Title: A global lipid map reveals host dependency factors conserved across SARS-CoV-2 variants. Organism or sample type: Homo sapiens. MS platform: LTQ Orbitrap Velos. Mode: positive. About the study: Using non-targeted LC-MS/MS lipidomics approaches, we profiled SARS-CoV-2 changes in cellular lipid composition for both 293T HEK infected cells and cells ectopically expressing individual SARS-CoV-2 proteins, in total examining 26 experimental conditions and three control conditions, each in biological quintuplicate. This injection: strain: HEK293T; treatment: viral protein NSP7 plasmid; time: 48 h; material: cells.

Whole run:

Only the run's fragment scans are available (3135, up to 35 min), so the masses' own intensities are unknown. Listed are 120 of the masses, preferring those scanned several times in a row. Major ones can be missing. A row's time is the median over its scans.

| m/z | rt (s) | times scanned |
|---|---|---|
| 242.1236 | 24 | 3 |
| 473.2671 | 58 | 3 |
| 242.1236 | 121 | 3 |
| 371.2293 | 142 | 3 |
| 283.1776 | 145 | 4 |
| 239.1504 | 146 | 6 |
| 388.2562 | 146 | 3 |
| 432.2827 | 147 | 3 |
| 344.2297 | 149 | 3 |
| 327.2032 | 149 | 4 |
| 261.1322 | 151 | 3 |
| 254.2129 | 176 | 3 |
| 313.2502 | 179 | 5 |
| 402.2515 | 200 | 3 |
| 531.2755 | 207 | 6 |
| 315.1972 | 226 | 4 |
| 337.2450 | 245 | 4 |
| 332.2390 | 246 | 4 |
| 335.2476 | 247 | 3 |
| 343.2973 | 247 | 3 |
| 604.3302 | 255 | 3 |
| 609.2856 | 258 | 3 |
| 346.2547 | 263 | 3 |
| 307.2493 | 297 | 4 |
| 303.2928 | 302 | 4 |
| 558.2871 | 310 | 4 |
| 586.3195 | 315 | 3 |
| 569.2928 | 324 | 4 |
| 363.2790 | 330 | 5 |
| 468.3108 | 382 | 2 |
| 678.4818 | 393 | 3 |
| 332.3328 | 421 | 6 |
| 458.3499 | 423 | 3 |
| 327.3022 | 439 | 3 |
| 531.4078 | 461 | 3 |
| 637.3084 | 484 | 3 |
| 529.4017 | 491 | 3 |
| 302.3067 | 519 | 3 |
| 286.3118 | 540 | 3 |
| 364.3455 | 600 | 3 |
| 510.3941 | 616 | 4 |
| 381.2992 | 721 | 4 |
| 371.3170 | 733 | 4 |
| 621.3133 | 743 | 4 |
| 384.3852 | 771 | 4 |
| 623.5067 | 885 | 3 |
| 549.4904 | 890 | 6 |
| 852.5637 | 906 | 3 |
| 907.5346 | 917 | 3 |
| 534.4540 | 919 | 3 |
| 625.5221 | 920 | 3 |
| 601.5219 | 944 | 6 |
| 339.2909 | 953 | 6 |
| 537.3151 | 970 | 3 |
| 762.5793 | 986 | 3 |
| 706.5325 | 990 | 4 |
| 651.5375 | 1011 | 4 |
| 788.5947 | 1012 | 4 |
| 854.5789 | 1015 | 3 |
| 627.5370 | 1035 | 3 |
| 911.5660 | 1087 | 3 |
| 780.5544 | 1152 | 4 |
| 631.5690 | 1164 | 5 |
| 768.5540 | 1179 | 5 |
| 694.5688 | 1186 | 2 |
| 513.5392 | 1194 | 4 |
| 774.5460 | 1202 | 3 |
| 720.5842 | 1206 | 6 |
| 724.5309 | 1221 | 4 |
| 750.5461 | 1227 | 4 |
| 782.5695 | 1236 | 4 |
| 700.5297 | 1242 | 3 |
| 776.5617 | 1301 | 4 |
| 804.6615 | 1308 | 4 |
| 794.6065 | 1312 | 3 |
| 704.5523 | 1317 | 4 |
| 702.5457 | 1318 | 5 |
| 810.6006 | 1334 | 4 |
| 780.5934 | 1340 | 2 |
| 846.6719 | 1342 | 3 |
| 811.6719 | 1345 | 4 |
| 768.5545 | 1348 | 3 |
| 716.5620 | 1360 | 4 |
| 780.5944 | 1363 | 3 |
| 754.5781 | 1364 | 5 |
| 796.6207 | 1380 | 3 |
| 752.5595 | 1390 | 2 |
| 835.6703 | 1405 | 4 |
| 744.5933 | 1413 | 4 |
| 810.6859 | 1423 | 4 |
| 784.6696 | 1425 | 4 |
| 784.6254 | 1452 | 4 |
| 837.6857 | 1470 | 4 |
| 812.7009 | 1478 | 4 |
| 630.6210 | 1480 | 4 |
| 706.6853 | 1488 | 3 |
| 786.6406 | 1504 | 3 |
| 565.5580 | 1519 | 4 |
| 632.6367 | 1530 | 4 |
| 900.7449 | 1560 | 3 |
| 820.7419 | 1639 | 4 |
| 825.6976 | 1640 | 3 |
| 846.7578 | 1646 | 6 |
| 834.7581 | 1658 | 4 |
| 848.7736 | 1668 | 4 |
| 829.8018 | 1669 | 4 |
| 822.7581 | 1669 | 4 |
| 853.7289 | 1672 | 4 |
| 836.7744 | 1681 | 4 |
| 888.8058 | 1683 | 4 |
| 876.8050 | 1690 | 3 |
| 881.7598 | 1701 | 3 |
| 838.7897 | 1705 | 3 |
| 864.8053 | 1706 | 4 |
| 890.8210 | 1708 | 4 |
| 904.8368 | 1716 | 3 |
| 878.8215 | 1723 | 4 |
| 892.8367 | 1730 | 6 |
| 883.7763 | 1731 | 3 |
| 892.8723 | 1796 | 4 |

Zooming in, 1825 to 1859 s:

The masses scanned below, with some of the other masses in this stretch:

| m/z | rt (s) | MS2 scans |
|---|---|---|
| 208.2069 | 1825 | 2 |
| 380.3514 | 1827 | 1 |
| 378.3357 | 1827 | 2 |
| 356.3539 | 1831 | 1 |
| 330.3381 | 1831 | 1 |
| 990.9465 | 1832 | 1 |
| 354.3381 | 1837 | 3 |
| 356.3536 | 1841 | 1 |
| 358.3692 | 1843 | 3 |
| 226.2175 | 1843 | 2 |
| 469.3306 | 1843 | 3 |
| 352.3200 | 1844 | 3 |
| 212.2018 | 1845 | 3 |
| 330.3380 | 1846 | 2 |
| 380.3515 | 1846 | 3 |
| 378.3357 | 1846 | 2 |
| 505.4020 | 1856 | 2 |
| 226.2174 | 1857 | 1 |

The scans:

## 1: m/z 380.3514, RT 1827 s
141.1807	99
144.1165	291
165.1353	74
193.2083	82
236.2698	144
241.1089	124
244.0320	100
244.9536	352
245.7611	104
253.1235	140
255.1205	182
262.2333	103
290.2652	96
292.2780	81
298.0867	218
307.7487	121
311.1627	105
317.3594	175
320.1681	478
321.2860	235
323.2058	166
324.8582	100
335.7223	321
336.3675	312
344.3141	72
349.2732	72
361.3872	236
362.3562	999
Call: Best ion formula, uncertain: C22H47NNaO2+. Another ion of the same compound would help confirm this. Some main peaks are unassigned, so the spectrum may be mixed.

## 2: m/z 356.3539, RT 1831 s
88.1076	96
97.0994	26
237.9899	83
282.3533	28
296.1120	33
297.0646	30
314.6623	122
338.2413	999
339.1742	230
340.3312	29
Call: Best ion formula, uncertain: C22H46NO2+. Some main peaks are unassigned, so the spectrum may be mixed.

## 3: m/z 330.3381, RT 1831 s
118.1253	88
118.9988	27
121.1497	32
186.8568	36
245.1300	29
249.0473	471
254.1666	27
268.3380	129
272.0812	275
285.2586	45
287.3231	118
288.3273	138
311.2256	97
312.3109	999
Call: Best ion formula, uncertain: C20H44NO2+. Some main peaks are unassigned, so the spectrum may be mixed.

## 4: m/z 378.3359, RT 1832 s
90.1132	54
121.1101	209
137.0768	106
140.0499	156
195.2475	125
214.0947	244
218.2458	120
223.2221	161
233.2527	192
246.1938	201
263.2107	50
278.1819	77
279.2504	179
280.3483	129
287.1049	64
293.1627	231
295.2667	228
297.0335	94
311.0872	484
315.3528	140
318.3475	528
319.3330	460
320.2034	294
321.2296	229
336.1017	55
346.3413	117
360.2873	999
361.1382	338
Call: The ion is C22H45NNaO2+. Another ion of the same compound would help confirm this. Some main peaks are unassigned, so the spectrum may be mixed.

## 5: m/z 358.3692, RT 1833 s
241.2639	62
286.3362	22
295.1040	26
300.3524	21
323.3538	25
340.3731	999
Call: Best ion formula, uncertain: C22H48NO2+. Some main peaks are unassigned, so the spectrum may be mixed.

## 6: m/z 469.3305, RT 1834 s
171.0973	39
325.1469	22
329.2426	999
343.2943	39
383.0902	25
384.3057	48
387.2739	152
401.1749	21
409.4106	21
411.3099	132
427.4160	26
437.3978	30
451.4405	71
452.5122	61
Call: Best ion formula, uncertain: C28H46NaO4+. This scan alone may not settle the call.

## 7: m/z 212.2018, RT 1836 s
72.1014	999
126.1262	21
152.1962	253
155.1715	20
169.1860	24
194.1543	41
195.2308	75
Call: Best ion formula, uncertain: C13H26NO+. This scan alone may not settle the call. Some main peaks are unassigned, so the spectrum may be mixed.

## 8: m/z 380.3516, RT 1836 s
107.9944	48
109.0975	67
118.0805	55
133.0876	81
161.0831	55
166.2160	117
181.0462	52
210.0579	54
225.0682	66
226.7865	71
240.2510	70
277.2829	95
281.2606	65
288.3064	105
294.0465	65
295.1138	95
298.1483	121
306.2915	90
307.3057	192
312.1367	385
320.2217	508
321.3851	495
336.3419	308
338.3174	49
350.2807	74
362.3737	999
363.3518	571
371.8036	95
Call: Best ion formula, uncertain: C22H47NNaO2+. Another ion of the same compound would help confirm this. Some main peaks are unassigned, so the spectrum may be mixed.

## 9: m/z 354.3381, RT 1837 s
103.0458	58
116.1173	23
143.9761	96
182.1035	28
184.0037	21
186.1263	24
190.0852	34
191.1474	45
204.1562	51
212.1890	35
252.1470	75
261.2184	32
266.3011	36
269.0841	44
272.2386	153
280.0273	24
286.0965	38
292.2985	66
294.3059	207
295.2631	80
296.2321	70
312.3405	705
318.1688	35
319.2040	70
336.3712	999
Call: Best ion formula, uncertain: C22H44NO2+. Some main peaks are unassigned, so the spectrum may be mixed.

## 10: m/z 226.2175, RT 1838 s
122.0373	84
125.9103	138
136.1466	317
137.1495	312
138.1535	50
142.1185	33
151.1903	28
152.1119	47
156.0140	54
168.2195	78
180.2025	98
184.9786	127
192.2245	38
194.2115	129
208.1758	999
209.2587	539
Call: Best ion formula, uncertain: C14H28NO+. This scan alone may not settle the call. Some main peaks are unassigned, so the spectrum may be mixed.

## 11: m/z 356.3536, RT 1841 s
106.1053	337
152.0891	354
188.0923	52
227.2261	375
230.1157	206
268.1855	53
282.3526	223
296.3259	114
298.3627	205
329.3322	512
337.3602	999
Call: The ion is C22H46NO2+. Some main peaks are unassigned, so the spectrum may be mixed.

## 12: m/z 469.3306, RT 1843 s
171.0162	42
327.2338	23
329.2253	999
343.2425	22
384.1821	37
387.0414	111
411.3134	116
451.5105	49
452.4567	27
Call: Best ion formula, uncertain: C28H46NaO4+. This scan alone may not settle the call.

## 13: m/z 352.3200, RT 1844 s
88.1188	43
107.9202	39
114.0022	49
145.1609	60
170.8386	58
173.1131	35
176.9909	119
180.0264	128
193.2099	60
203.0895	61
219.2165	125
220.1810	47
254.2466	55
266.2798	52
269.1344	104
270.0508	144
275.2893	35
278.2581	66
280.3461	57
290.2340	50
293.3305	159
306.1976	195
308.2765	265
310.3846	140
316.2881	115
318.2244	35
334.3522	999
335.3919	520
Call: Best ion formula, uncertain: C20H43NNaO2+. Another ion of the same compound would help confirm this. Some main peaks are unassigned, so the spectrum may be mixed.

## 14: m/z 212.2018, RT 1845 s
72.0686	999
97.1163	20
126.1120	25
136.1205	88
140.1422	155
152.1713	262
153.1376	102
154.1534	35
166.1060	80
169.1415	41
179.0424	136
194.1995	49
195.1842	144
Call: Best ion formula, uncertain: C13H26NO+. Some main peaks are unassigned, so the spectrum may be mixed.

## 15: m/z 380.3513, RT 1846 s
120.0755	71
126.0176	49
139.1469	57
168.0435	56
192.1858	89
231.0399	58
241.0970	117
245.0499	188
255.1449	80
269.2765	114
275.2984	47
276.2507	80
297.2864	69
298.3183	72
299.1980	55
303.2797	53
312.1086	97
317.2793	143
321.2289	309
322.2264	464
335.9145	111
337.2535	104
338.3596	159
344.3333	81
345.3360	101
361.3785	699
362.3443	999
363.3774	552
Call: Best ion formula, uncertain: C22H47NNaO2+. Another ion of the same compound would help confirm this. Some main peaks are unassigned, so the spectrum may be mixed.

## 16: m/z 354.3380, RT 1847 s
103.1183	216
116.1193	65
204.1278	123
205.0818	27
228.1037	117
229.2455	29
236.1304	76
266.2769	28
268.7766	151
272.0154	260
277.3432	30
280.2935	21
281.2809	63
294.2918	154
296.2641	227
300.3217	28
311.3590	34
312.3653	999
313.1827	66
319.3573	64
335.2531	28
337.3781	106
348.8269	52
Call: Best ion formula, uncertain: C22H44NO2+. Some main peaks are unassigned, so the spectrum may be mixed.

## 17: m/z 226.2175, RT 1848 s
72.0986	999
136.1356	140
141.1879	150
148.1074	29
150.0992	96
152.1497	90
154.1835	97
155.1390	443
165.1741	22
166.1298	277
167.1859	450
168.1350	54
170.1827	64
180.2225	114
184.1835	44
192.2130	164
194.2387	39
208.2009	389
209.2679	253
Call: Best ion formula, uncertain: C14H28NO+. This scan alone may not settle the call. Some main peaks are unassigned, so the spectrum may be mixed.

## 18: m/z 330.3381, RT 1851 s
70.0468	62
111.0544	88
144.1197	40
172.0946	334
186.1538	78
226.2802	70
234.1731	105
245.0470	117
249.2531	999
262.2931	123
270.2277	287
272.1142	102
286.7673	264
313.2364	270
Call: Best ion formula, uncertain: C20H44NO2+. Some main peaks are unassigned, so the spectrum may be mixed.

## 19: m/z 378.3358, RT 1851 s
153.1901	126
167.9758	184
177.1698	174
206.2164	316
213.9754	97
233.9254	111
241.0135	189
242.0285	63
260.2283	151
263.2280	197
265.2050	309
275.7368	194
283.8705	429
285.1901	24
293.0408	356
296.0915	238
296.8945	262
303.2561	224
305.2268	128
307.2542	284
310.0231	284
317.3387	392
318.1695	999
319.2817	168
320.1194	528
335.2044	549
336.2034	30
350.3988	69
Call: The ion is C22H45NNaO2+. Another ion of the same compound would help confirm this. Some main peaks are unassigned, so the spectrum may be mixed.

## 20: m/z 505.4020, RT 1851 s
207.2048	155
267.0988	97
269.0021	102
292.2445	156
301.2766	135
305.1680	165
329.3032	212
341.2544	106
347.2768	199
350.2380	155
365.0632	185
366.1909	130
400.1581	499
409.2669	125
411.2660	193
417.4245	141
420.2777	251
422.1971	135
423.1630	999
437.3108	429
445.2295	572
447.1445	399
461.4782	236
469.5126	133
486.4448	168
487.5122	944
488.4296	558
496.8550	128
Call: Best ion formula, uncertain: C30H53N2O4+. This scan alone may not settle the call. Some main peaks are unassigned, so the spectrum may be mixed.

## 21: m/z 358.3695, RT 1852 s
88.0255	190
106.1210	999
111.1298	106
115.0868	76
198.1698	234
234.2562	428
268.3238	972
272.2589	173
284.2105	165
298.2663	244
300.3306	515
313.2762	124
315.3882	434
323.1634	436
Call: The ion is C22H48NO2+.

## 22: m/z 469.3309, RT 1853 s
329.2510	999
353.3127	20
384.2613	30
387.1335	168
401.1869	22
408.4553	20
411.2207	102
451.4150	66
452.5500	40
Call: Best ion formula, uncertain: C28H46NaO4+. This scan alone may not settle the call. Some main peaks are unassigned, so the spectrum may be mixed.

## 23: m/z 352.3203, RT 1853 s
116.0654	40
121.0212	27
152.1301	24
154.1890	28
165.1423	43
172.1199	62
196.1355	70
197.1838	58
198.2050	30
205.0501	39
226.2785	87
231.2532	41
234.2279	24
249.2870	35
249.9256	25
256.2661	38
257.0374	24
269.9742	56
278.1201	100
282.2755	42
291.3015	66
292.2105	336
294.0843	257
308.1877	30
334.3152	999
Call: Best ion formula, uncertain: C20H43NNaO2+. Another ion of the same compound would help confirm this. Some main peaks are unassigned, so the spectrum may be mixed.

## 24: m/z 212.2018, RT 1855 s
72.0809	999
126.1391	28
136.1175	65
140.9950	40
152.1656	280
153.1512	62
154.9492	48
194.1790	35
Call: Best ion formula, uncertain: C13H26NO+. Confidence 0.88.
Peaks:
72.0809 = C4H10N+

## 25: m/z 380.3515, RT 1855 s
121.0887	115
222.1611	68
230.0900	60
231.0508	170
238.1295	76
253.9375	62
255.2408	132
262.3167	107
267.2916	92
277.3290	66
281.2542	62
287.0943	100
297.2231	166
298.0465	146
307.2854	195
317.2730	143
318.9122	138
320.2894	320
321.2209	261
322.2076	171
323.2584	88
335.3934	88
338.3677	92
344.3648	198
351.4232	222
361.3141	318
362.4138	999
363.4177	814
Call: Best ion formula, uncertain: C22H47NNaO2+. Another ion of the same compound would help confirm this. Some main peaks are unassigned, so the spectrum may be mixed.

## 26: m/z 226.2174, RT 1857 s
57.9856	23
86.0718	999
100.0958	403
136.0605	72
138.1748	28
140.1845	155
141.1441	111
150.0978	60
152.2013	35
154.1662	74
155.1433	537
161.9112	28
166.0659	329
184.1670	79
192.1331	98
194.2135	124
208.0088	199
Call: Best ion formula, uncertain: C14H28NO+. This scan alone may not settle the call.

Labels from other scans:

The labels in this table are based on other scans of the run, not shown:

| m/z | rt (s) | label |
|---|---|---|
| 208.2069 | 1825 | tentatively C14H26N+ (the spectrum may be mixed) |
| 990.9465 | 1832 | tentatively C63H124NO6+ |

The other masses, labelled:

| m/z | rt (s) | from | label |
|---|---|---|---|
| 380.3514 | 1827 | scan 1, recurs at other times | tentatively C22H47NNaO2+ (the spectrum may be mixed) (perhaps background, or a peak's tail) |
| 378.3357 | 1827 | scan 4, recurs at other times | probably C22H45NNaO2+ (the spectrum may be mixed) (perhaps background, or a peak's tail) |
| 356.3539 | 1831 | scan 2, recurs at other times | tentatively C22H46NO2+ (the spectrum may be mixed) (perhaps background, or a peak's tail) |
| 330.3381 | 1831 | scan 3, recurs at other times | tentatively C20H44NO2+ (the spectrum may be mixed) (perhaps background, or a peak's tail) |
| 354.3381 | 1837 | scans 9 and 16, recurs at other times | tentatively C22H44NO2+ (the spectrum may be mixed) (perhaps background, or a peak's tail) |
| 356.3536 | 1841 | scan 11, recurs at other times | probably C22H46NO2+ (the spectrum may be mixed) (perhaps background, or a peak's tail) |
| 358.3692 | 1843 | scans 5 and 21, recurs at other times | tentatively C22H48NO2+ (the spectrum may be mixed) (perhaps background, or a peak's tail) |
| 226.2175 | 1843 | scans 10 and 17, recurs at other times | tentatively C14H28NO+ (the spectrum may be mixed) (perhaps background, or a peak's tail) |
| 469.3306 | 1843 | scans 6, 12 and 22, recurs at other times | tentatively C28H46NaO4+ (perhaps background, or a peak's tail) |
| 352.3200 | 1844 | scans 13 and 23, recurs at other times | tentatively C20H43NNaO2+ (the spectrum may be mixed) (perhaps background, or a peak's tail) |
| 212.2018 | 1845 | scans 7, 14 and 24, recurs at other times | tentatively C13H26NO+ (the spectrum may be mixed) (perhaps background, or a peak's tail) |
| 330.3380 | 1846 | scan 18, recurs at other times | tentatively C20H44NO2+ (the spectrum may be mixed) (perhaps background, or a peak's tail) |
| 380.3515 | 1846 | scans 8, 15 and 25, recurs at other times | tentatively C22H47NNaO2+ (the spectrum may be mixed) (perhaps background, or a peak's tail) |
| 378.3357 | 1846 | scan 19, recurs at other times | probably C22H45NNaO2+ (the spectrum may be mixed) (perhaps background, or a peak's tail) |
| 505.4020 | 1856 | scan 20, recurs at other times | tentatively C30H53N2O4+ (the spectrum may be mixed) (perhaps background, or a peak's tail) |
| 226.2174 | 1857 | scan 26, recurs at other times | tentatively C14H28NO+ (perhaps background, or a peak's tail) |